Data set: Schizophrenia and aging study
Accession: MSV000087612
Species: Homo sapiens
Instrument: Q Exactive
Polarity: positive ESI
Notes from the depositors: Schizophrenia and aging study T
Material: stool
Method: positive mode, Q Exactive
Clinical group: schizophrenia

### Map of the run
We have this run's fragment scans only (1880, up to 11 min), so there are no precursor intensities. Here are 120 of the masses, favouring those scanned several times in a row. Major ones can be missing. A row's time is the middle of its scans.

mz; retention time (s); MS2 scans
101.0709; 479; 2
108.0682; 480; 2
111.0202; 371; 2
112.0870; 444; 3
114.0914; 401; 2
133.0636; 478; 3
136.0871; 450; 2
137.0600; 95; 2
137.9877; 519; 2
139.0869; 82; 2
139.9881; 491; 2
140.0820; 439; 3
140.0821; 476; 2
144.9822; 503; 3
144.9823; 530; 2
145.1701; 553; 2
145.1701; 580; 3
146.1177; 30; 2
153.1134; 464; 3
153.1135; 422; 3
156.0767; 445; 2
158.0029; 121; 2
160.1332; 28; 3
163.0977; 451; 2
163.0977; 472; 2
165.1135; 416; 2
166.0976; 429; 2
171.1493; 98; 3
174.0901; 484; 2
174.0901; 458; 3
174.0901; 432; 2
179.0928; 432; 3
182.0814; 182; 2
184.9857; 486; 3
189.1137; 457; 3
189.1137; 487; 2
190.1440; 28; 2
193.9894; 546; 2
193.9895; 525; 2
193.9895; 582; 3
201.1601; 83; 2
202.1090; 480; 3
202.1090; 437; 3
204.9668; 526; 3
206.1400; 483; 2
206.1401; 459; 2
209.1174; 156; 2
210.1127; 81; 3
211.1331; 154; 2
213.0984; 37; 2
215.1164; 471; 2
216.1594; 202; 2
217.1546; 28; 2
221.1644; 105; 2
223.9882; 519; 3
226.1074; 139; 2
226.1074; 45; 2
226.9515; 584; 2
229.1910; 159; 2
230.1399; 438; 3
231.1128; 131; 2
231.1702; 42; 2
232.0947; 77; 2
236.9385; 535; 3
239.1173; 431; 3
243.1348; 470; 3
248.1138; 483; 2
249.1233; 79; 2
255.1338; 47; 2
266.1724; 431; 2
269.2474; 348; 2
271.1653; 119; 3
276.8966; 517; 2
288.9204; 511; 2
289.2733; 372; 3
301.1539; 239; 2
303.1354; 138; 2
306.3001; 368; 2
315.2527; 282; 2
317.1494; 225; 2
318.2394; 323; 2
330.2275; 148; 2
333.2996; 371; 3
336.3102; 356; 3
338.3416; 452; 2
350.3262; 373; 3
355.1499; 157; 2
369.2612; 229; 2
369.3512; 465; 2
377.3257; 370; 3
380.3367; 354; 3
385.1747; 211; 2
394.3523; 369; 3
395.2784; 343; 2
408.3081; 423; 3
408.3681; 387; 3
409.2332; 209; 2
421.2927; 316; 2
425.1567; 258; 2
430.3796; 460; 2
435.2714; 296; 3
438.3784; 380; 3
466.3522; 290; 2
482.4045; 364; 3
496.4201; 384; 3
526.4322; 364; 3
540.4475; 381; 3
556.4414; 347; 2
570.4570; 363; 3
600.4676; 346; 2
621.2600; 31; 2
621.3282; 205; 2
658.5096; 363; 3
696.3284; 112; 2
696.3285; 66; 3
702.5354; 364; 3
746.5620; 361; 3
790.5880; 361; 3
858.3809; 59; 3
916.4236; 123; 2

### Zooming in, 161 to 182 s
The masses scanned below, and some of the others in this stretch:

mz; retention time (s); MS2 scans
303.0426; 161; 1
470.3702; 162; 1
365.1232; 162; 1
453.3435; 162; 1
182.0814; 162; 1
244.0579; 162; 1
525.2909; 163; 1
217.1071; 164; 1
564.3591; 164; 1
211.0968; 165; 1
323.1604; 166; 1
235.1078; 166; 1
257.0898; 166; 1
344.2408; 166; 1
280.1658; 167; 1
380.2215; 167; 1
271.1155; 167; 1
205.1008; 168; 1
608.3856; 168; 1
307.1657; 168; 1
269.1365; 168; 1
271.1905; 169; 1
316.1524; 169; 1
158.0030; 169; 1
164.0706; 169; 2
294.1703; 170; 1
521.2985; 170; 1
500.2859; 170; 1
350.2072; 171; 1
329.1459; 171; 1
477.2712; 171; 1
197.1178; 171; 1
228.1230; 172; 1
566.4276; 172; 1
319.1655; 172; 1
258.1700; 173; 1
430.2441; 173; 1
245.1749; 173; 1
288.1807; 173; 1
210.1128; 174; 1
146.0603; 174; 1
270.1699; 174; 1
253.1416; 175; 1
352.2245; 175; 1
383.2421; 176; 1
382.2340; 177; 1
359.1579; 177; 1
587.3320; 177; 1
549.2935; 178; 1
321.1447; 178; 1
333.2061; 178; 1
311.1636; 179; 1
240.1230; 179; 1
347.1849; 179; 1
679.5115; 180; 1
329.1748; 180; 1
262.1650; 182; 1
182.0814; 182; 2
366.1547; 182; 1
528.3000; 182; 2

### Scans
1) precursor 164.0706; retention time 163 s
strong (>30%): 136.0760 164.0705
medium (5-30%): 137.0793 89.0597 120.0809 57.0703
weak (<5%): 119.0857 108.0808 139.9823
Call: Ion formula C9H10NO2+; adduct and structure open.
Assigned peaks: 164.0705 C9H10NO2+ (precursor); 136.0760 C8H10NO+; 120.0809 C8H10N+

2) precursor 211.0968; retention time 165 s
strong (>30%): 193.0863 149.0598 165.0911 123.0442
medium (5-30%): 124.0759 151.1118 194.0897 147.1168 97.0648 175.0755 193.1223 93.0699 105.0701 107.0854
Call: C11H15O4+; most likely C11H14O4 as [M+H]+. No structure assigned.
Assigned peaks: 193.0863 C11H13O3+; 175.0755 C11H11O2+; 165.0911 C10H13O2+; 149.0598 C9H9O2+; 123.0442 C7H7O2+; 107.0854 C8H11+; 105.0701 C8H9+; 97.0648 C6H9O+; 93.0699 C7H9+
Candidates for C11H14O4 [M+H]+, with the chance of each: O=C(O)CCCCc1cc(O)cc(O)c1, p=0.42; 5-34DiHydroxyPhenylValeric acid, O=C(O)CCCCc1ccc(O)c(O)c1, p=0.08; none of these, p=0.50

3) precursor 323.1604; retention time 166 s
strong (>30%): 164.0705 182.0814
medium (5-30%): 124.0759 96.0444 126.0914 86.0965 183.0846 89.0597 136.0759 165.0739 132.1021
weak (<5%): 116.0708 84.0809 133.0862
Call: Ion formula probably C16H23N2O5+.
Assigned peaks: 182.0814 C9H12NO3+; 164.0705 C9H10NO2+; 136.0759 C8H10NO+; 132.1021 C6H14NO2+; 126.0914 C7H12NO+; 124.0759 C7H10NO+; 116.0708 C5H10NO2+; 96.0444 C5H6NO+; 89.0597 C4H9O2+; 86.0965 C5H12N+

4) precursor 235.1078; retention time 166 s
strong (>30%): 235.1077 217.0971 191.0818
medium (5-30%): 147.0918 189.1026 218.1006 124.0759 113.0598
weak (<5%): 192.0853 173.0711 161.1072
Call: Ion formula C12H15N2O3+; adduct and structure open.
Assigned peaks: 235.1077 C12H15N2O3+ (precursor); 217.0971 C12H13N2O2+; 191.0818 C10H11N2O2+; 189.1026 C11H13N2O+; 173.0711 C10H9N2O+; 147.0918 C9H11N2+; 124.0759 C7H10NO+; 113.0598 C6H9O2+

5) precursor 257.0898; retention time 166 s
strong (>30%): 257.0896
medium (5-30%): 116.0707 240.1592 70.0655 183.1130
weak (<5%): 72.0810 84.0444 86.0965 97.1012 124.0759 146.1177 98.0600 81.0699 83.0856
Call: Ion formula probably C12H14N2NaO3+. Another ion of the same compound would help confirm this.
Assigned peaks: 257.0896 C12H14N2NaO3+ (precursor); 124.0759 C7H10NO+; 116.0707 C5H10NO2+; 98.0600 C5H8NO+; 84.0444 C4H6NO+; 83.0856 C6H11+; 81.0699 C6H9+; 72.0810 C4H10N+; 70.0655 C4H8N+

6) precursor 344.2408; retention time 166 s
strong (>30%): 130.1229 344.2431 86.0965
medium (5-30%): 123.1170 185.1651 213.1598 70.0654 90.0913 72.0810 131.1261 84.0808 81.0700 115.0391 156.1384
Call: By mass alone: 130.1229 C7H16NO+, 123.1170 C9H15+, 115.0391 C5H7O3+, 90.0913 C4H12NO+, 86.0965 C5H12N+, 84.0808 C5H10N+, 81.0700 C6H9+, 72.0810 C4H10N+, 70.0654 C4H8N+. No confident formula. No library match.

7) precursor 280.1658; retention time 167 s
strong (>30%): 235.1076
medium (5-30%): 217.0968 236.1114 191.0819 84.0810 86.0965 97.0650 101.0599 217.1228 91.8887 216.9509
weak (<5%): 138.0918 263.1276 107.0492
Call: Ion formula probably C14H22N3O3+.
Assigned peaks: 235.1076 C12H15N2O3+; 217.0968 C12H13N2O2+; 191.0819 C10H11N2O2+; 138.0918 C8H12NO+; 101.0599 C5H9O2+; 97.0650 C6H9O+; 86.0965 C5H12N+; 84.0810 C5H10N+

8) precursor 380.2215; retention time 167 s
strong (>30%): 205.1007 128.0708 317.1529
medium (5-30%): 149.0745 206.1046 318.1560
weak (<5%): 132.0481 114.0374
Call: Formula candidates: C24H30NO3+ 0.67; C16H34N3O5S+ 0.25. The first would be C24H29NO3 as [M+H]+. Under C24H30NO3+: assigned ions: 317.1529 C22H21O2+, 205.1007 C16H13+, 128.0708 C6H10NO2+. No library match.

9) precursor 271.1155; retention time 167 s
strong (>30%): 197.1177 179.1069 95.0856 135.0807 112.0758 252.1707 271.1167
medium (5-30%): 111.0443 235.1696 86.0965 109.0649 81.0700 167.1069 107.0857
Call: By mass alone: 135.0807 C9H11O+, 112.0758 C6H10NO+, 109.0649 C7H9O+, 107.0857 C8H11+, 95.0856 C7H11+, 86.0965 C5H12N+, 81.0700 C6H9+. No confident formula. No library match.

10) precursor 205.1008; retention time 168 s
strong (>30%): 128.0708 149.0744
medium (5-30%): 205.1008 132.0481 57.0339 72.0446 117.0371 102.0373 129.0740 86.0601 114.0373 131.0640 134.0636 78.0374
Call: C8H17N2O2S+; most likely C8H16N2O2S as [M+H]+. No structure assigned. Class: Carboxylic acids and derivatives.
Assigned peaks: 205.1008 C8H17N2O2S+ (precursor); 149.0744 C5H13N2OS+; 134.0636 C5H12NOS+; 132.0481 C5H10NOS+; 131.0640 C5H11N2S+; 128.0708 C6H10NO2+; 117.0371 C5H9OS+; 114.0373 C5H8NS+; 102.0373 C4H8NS+; 86.0601 C4H8NO+; 78.0374 C2H8NS+; 72.0446 C3H6NO+; 57.0339 C3H5O+
Candidates for C8H16N2O2S [M+H]+, with the chance of each: CCC(=O)NCCC(=O)NCCS (in silico), p=0.10; none of these, p=0.90

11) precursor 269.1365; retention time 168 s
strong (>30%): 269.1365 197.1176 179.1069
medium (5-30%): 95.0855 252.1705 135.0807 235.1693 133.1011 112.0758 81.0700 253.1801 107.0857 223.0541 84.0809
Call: By mass alone: 133.1011 C10H13+, 112.0758 C6H10NO+, 107.0857 C8H11+, 95.0855 C7H11+, 84.0809 C5H10N+, 81.0700 C6H9+. No confident formula. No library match.

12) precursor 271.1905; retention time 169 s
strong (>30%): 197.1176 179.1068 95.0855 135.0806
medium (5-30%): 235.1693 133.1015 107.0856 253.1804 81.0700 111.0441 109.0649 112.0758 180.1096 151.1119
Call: Precursor loses H2O to 253.1804, 2 H2O to 235.1693. By mass alone: 151.1119 C10H15O+, 111.0441 C6H7O2+, 109.0649 C7H9O+, 107.0856 C8H11+, 95.0855 C7H11+, 81.0700 C6H9+. No confident formula. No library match.

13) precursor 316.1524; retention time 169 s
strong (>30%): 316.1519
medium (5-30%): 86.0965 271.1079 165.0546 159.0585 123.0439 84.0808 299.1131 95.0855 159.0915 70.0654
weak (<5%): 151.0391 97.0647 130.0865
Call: Tentatively O=C(CCCCc1ccc(O)c(O)c1)N1CCC(O)CC1 (C16H23NO4, [M+Na]+). Another ion of the same compound would help confirm this.
Assigned peaks: 316.1519 C16H23NNaO4+ (precursor); 165.0546 C9H9O3+; 151.0391 C8H7O3+; 130.0865 C6H12NO2+; 123.0439 C7H7O2+; 97.0647 C6H9O+; 95.0855 C7H11+; 86.0965 C5H12N+; 84.0808 C5H10N+; 70.0654 C4H8N+

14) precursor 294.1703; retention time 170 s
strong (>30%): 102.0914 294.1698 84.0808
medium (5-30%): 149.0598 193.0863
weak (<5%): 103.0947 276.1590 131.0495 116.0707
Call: Comes out with scan 13, and the two masses fit one molecule, C16H23NO4, as [M+Na]+ there and [M+H]+ here. The ion is then C16H24NO4+.
Assigned peaks: 294.1698 C16H24NO4+ (precursor); 193.0863 C11H13O3+; 149.0598 C9H9O2+; 102.0914 C5H12NO+; 84.0808 C5H10N+

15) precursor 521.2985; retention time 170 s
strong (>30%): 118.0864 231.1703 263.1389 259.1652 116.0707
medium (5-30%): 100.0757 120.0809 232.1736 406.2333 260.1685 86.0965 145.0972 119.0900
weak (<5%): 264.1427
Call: C26H41N4O7+; most likely C26H40N4O7 as [M+H]+. No structure assigned. Class: Carboxylic acids and derivatives.
Assigned peaks: 406.2333 C21H32N3O5+; 263.1389 C14H19N2O3+; 259.1652 C12H23N2O4+; 231.1703 C11H23N2O3+; 145.0972 C6H13N2O2+; 120.0809 C8H10N+; 118.0864 C5H12NO2+; 116.0707 C5H10NO2+; 100.0757 C5H10NO+; 86.0965 C5H12N+

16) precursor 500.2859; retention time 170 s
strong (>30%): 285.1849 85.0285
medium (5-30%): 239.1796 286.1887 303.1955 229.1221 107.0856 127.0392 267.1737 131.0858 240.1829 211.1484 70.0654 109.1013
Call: C25H42NO9+; most likely C25H38O9 as [M+NH4]+. No structure assigned.

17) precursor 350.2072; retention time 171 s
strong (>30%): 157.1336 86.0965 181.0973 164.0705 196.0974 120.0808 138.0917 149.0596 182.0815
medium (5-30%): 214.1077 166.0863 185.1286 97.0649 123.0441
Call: Ion formula probably C18H28N3O4+.
Assigned peaks: 214.1077 C10H16NO4+; 196.0974 C10H14NO3+; 185.1286 C9H17N2O2+; 182.0815 C9H12NO3+; 181.0973 C9H13N2O2+; 166.0863 C9H12NO2+; 164.0705 C9H10NO2+; 157.1336 C8H17N2O+; 149.0596 C9H9O2+; 138.0917 C8H12NO+; 123.0441 C7H7O2+; 120.0808 C8H10N+; 97.0649 C6H9O+; 86.0965 C5H12N+
Candidates for C18H27N3O4 [M+H]+, with the chance of each: Ala-Ile-Phe, CCC(C)C(NC(=O)C(C)N)C(=O)NC(Cc1ccccc1)C(=O)O, p=0.07; Leu-Ala-Phe, CC(C)CC(N)C(=O)NC(C)C(=O)NC(Cc1ccccc1)C(=O)O, p=0.06; Ile-Ala-Phe, CCC(C)C(N)C(=O)NC(C)C(=O)NC(Cc1ccccc1)C(=O)O, p=0.06; Ala-Leu-Phe, CC(C)CC(NC(=O)C(C)N)C(=O)NC(Cc1ccccc1)C(=O)O, p=0.05; none of these, p=0.76

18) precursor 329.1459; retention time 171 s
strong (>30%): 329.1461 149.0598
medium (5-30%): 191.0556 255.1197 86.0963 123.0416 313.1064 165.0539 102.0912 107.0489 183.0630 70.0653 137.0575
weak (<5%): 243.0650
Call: Ion formula probably C16H22N2NaO4+. Another ion of the same compound would help confirm this.
Assigned peaks: 329.1461 C16H22N2NaO4+ (precursor); 191.0556 C8H10NNaO3+•; 183.0630 C7H12NaO4+; 165.0539 C9H9O3+; 149.0598 C9H9O2+; 137.0575 C6H10NaO2+; 123.0416 C5H8NaO2+; 107.0489 C7H7O+; 102.0912 C5H12NO+; 86.0963 C5H12N+; 70.0653 C4H8N+

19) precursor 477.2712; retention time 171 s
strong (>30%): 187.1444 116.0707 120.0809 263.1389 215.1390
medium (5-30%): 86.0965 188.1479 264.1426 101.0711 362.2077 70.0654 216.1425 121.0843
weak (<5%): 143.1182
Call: C24H37N4O6+; most likely C24H36N4O6 as [M+H]+. No structure assigned. Class: Polypeptides.
Assigned peaks: 362.2077 C19H28N3O4+; 263.1389 C14H19N2O3+; 215.1390 C10H19N2O3+; 187.1444 C9H19N2O2+; 143.1182 C7H15N2O+; 120.0809 C8H10N+; 116.0707 C5H10NO2+; 101.0711 C4H9N2O+; 86.0965 C5H12N+; 70.0654 C4H8N+
Candidates for C24H36N4O6 [M+H]+, with the chance of each: CCC(C)C(NC(=O)C(N)C(C)O)C(=O)NC(Cc1ccccc1)C(=O)N1CCCC1C(=O)O (in silico), p=0.19; CC(C)CC(NC(=O)C(N)C(C)O)C(=O)NC(Cc1ccccc1)C(=O)N1CCCC1C(=O)O (in silico), p=0.03; none of these, p=0.78

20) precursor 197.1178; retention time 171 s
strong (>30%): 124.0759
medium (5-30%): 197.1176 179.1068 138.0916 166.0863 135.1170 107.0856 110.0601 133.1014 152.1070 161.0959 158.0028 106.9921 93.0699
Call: Ion formula probably C11H17O3+. Some main peaks are unassigned, so the spectrum may be mixed.

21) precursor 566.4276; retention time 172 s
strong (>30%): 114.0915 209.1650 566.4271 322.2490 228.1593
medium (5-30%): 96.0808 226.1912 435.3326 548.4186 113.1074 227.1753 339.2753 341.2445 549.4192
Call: Ion formula probably C30H56N5O5+.
Assigned peaks: 566.4271 C30H56N5O5+ (precursor); 548.4186 C30H54N5O4+; 435.3326 C24H43N4O3+; 341.2445 C18H33N2O4+; 339.2753 C18H35N4O2+; 322.2490 C18H32N3O2+; 228.1593 C12H22NO3+; 227.1753 C12H23N2O2+; 226.1912 C12H24N3O+; 209.1650 C12H21N2O+; 114.0915 C6H12NO+; 113.1074 C6H13N2+; 96.0808 C6H10N+
Candidates for C30H55N5O5 [M+H]+, with the chance of each: O=C1CCCCCNC(=O)CCCCCNC(=O)CCCCCNC(=O)CCCCCNC(=O)CCCCCN1, p=0.11; N#CCCCCCNC(=O)CCCCCNC(=O)CCCCCNC(=O)CCCCCNC(=O)CCCCCO (in silico), p=0.07; none of these, p=0.82

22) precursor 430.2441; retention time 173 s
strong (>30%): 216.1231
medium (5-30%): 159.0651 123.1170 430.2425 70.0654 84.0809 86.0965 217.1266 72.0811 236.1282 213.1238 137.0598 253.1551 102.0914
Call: Ion formula probably C21H36NO8+.
Assigned peaks: 430.2425 C21H36NO8+ (precursor); 236.1282 C13H18NO3+; 216.1231 C10H18NO4+; 159.0651 C7H11O4+; 137.0598 C8H9O2+; 123.1170 C9H15+; 102.0914 C5H12NO+; 86.0965 C5H12N+; 84.0809 C5H10N+; 72.0811 C4H10N+; 70.0654 C4H8N+
Candidates for C21H35NO8 [M+H]+, with the chance of each: CC1(C)CC(OC(=O)CCCC(=O)O)CC(C)(C)N1CCOC(=O)CCCC(=O)O (in silico), p=0.14; none of these, p=0.86

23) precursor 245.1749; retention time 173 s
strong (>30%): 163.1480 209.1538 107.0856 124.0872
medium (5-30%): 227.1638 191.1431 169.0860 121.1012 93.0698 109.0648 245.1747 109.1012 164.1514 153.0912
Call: C13H25O4+; most likely C13H24O4 as [M+H]+. No structure assigned.
Assigned peaks: 245.1747 C13H25O4+ (precursor); 227.1638 C13H23O3+; 209.1538 C13H21O2+; 191.1431 C13H19O+; 163.1480 C12H19+; 121.1012 C9H13+; 109.1012 C8H13+; 109.0648 C7H9O+; 107.0856 C8H11+; 93.0698 C7H9+

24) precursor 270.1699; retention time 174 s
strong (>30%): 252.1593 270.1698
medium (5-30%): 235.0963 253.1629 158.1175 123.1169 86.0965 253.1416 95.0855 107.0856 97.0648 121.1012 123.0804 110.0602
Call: Ion formula C14H24NO4+; adduct and structure open.
Assigned peaks: 270.1698 C14H24NO4+ (precursor); 252.1593 C14H22NO3+; 158.1175 C8H16NO2+; 123.1169 C9H15+; 123.0804 C8H11O+; 121.1012 C9H13+; 110.0602 C6H8NO+; 107.0856 C8H11+; 97.0648 C6H9O+; 95.0855 C7H11+; 86.0965 C5H12N+

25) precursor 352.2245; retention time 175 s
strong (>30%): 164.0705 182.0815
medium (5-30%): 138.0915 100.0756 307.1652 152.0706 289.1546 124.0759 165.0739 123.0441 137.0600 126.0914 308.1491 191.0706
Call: Ion formula probably C18H30N3O4+.
Assigned peaks: 307.1652 C16H23N2O4+; 289.1546 C16H21N2O3+; 191.0706 C11H11O3+; 182.0815 C9H12NO3+; 164.0705 C9H10NO2+; 152.0706 C8H10NO2+; 138.0915 C8H12NO+; 137.0600 C8H9O2+; 126.0914 C7H12NO+; 124.0759 C7H10NO+; 123.0441 C7H7O2+; 100.0756 C5H10NO+

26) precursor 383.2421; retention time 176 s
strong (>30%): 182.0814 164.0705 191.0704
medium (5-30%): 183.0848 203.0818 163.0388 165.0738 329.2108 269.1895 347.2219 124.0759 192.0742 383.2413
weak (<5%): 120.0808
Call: Precursor loses 3 H2O to 329.2108. By mass alone: 124.0759 C7H10NO+. No confident formula. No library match.

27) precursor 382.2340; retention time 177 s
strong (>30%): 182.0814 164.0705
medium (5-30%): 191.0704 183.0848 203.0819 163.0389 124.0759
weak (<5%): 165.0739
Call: By mass alone: 124.0759 C7H10NO+. Formula candidates: C19H32N3O5+ 0.18. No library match.

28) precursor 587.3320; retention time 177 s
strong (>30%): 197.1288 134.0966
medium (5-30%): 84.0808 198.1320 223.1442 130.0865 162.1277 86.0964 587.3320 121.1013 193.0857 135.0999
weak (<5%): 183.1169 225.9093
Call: Ion formula probably C32H47N2O8+. Another ion of the same compound would help confirm this.
Assigned peaks: 587.3320 C32H47N2O8+ (precursor); 223.1442 C12H19N2O2+; 197.1288 C10H17N2O2+; 193.0857 C11H13O3+; 183.1169 C14H15+; 162.1277 C11H16N+; 134.0966 C9H12N+; 130.0865 C6H12NO2+; 121.1013 C9H13+; 86.0964 C5H12N+; 84.0808 C5H10N+

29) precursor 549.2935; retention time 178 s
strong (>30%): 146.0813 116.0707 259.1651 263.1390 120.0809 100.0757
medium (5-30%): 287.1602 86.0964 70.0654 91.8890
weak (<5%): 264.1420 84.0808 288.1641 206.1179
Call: C27H41N4O8+; most likely C27H40N4O8 as [M+H]+. No structure assigned. Class: Carboxylic acids and derivatives.
Assigned peaks: 287.1602 C13H23N2O5+; 263.1390 C14H19N2O3+; 259.1651 C12H23N2O4+; 146.0813 C6H12NO3+; 120.0809 C8H10N+; 116.0707 C5H10NO2+; 100.0757 C5H10NO+; 86.0964 C5H12N+; 84.0808 C5H10N+; 70.0654 C4H8N+

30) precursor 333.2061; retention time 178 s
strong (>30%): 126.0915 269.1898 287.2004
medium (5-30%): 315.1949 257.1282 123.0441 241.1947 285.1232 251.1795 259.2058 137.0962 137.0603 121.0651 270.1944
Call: C20H29O4+; most likely C20H28O4 as [M+H]+. No structure assigned.
Assigned peaks: 315.1949 C20H27O3+; 287.2004 C19H27O2+; 269.1898 C19H25O+; 259.2058 C18H27O+; 251.1795 C19H23+; 241.1947 C18H25+; 137.0962 C9H13O+; 137.0603 C8H9O2+; 123.0441 C7H7O2+; 121.0651 C8H9O+

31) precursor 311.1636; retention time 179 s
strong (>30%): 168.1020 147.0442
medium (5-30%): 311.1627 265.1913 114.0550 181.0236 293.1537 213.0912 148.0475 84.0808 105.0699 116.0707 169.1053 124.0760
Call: Ion formula probably C20H23O3+. Another ion of the same compound would help confirm this.

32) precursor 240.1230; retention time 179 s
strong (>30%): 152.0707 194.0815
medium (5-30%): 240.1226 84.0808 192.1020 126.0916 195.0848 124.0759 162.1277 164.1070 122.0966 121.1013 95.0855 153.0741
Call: C12H18NO4+; most likely C12H17NO4 as [M+H]+. No structure assigned.
Assigned peaks: 240.1226 C12H18NO4+ (precursor); 194.0815 C10H12NO3+; 192.1020 C11H14NO2+; 164.1070 C10H14NO+; 162.1277 C11H16N+; 152.0707 C8H10NO2+; 126.0916 C7H12NO+; 124.0759 C7H10NO+; 122.0966 C8H12N+; 121.1013 C9H13+; 95.0855 C7H11+; 84.0808 C5H10N+

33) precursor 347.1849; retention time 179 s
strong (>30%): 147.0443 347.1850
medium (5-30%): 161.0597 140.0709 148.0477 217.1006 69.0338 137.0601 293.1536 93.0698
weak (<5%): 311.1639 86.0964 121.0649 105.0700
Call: C20H27O5+; most likely C20H26O5 as [M+H]+. No structure assigned.
Assigned peaks: 347.1850 C20H27O5+ (precursor); 311.1639 C20H23O3+; 293.1536 C20H21O2+; 217.1006 C17H13+; 161.0597 C10H9O2+; 147.0443 C9H7O2+; 137.0601 C8H9O2+; 93.0698 C7H9+; 69.0338 C4H5O+
Candidates for C20H26O5 [M+H]+, with the chance of each: CC12CC(=O)c3occc3C1CCC13CC(O)(CO)C(O)(CCC12)C3, p=0.49; CC12CC=C3OC(=O)C=C3C1CCC13CC(CCC21)C(O)(CO)C3O, p=0.06; CC12CCC3c4cc(O)c(O)cc4CCC3C1CCC2(O)CC(=O)O, p=0.05; none of these, p=0.40

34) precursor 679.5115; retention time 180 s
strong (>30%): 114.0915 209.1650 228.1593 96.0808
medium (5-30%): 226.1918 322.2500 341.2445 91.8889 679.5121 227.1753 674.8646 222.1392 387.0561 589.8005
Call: Tentatively O=C1CCCCCNC(=O)CCCCCNC(=O)CCCCCNC(=O)CCCCCNC(=O)CCCCCNC(=O)CCCCCN1 (C36H66N6O6, [M+H]+).
Assigned peaks: 679.5121 C36H67N6O6+ (precursor); 322.2500 C18H32N3O2+; 228.1593 C12H22NO3+; 227.1753 C12H23N2O2+; 226.1918 C12H24N3O+; 209.1650 C12H21N2O+; 114.0915 C6H12NO+; 96.0808 C6H10N+
Candidates for C36H66N6O6 [M+H]+, with the chance of each: O=C1CCCCCNC(=O)CCCCCNC(=O)CCCCCNC(=O)CCCCCNC(=O)CCCCCNC(=O)CCCCCN1, p=0.69; none of these, p=0.31

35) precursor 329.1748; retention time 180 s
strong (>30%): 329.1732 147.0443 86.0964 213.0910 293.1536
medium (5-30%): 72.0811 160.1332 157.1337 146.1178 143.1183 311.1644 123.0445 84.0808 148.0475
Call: Elutes with scan 33, and together they fit one molecule, C20H26O5, as [M+H]+ there and [M+H-H2O]+ here. From this scan alone: Precursor loses H2O to 311.1644, 2 H2O to 293.1536. By mass alone: 160.1332 C8H18NO2+, 157.1337 C8H17N2O+, 146.1178 C7H16NO2+, 143.1183 C7H15N2O+, 123.0445 C7H7O2+, 86.0964 C5H12N+, 84.0808 C5H10N+, 72.0811 C4H10N+. No confident formula. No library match.

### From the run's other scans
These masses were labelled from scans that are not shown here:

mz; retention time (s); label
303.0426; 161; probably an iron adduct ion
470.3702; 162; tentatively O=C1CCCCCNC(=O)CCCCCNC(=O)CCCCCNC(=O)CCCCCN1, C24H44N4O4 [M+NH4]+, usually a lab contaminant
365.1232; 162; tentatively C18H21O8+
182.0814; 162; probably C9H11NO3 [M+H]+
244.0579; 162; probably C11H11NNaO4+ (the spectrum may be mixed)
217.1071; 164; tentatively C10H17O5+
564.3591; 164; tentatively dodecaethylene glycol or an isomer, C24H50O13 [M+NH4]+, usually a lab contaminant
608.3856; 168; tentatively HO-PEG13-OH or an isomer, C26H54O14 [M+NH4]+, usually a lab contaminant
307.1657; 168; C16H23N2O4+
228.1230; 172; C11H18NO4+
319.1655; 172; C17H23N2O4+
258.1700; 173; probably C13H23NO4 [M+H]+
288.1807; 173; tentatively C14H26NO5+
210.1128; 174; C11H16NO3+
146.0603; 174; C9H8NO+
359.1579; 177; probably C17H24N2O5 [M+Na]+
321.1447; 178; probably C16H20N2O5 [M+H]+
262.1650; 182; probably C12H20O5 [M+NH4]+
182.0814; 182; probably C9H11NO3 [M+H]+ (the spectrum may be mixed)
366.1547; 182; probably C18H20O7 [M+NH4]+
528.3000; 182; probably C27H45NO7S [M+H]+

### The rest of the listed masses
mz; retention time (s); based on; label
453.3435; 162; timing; probably [M+H]+ of the molecule that gives 470.3702 (tentatively O=C1CCCCCNC(=O)CCCCCNC(=O)CCCCCNC(=O)CCCCCN1), usually a lab contaminant
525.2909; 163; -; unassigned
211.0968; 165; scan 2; probably C11H14O4 [M+H]+
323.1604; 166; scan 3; tentatively C16H23N2O5+
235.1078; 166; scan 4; C12H15N2O3+
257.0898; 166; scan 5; tentatively C12H14N2NaO3+
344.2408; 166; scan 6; unassigned
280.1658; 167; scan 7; tentatively C14H22N3O3+
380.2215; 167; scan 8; unassigned
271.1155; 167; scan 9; unassigned
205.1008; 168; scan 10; probably C8H16N2O2S [M+H]+
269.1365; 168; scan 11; unassigned
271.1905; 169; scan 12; unassigned
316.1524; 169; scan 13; tentatively O=C(CCCCc1ccc(O)c(O)c1)N1CCC(O)CC1, C16H23NO4 [M+Na]+
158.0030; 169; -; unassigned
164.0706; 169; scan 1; C9H10NO2+
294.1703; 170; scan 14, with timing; probably [M+H]+ of the molecule that gives 316.1524 (tentatively O=C(CCCCc1ccc(O)c(O)c1)N1CCC(O)CC1)
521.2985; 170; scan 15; probably C26H40N4O7 [M+H]+
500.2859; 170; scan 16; probably C25H38O9 [M+NH4]+
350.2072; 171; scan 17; tentatively C18H28N3O4+
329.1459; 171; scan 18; tentatively C16H22N2NaO4+
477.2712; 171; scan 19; probably C24H36N4O6 [M+H]+
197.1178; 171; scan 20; tentatively C11H17O3+ (the spectrum may be mixed)
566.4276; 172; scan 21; tentatively C30H56N5O5+
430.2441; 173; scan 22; tentatively C21H36NO8+
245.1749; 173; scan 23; probably C13H24O4 [M+H]+
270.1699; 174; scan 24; C14H24NO4+
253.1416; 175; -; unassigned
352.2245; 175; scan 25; tentatively C18H30N3O4+
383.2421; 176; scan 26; unassigned
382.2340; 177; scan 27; unassigned
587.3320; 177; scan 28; tentatively C32H47N2O8+
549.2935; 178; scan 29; probably C27H40N4O8 [M+H]+
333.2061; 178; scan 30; probably C20H28O4 [M+H]+
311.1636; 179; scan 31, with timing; probably [M+H-2H2O]+ of the molecule that gives 347.1849 (C20H26O5)
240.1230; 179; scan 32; probably C12H17NO4 [M+H]+
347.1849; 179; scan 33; probably C20H26O5 [M+H]+
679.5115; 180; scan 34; tentatively O=C1CCCCCNC(=O)CCCCCNC(=O)CCCCCNC(=O)CCCCCNC(=O)CCCCCNC(=O)CCCCCN1, C36H66N6O6 [M+H]+, usually a lab contaminant
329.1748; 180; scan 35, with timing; probably [M+H-H2O]+ of the molecule that gives 347.1849 (C20H26O5)

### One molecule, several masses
- At 162 s, 2 masses probably come from one molecule, tentatively O=C1CCCCCNC(=O)CCCCCNC(=O)CCCCCNC(=O)CCCCCN1 (C24H44N4O4), usually a lab contaminant: 470.3702 [M+NH4]+ and 453.3435 [M+H]+.
- At 169 s, 2 masses probably come from one molecule, tentatively O=C(CCCCc1ccc(O)c(O)c1)N1CCC(O)CC1 (C16H23NO4): 316.1524 [M+Na]+ and 294.1703 [M+H]+.
- At 179 s, 3 masses probably come from one molecule, C20H26O5: 347.1849 [M+H]+, 329.1748 [M+H-H2O]+ and 311.1636 [M+H-2H2O]+.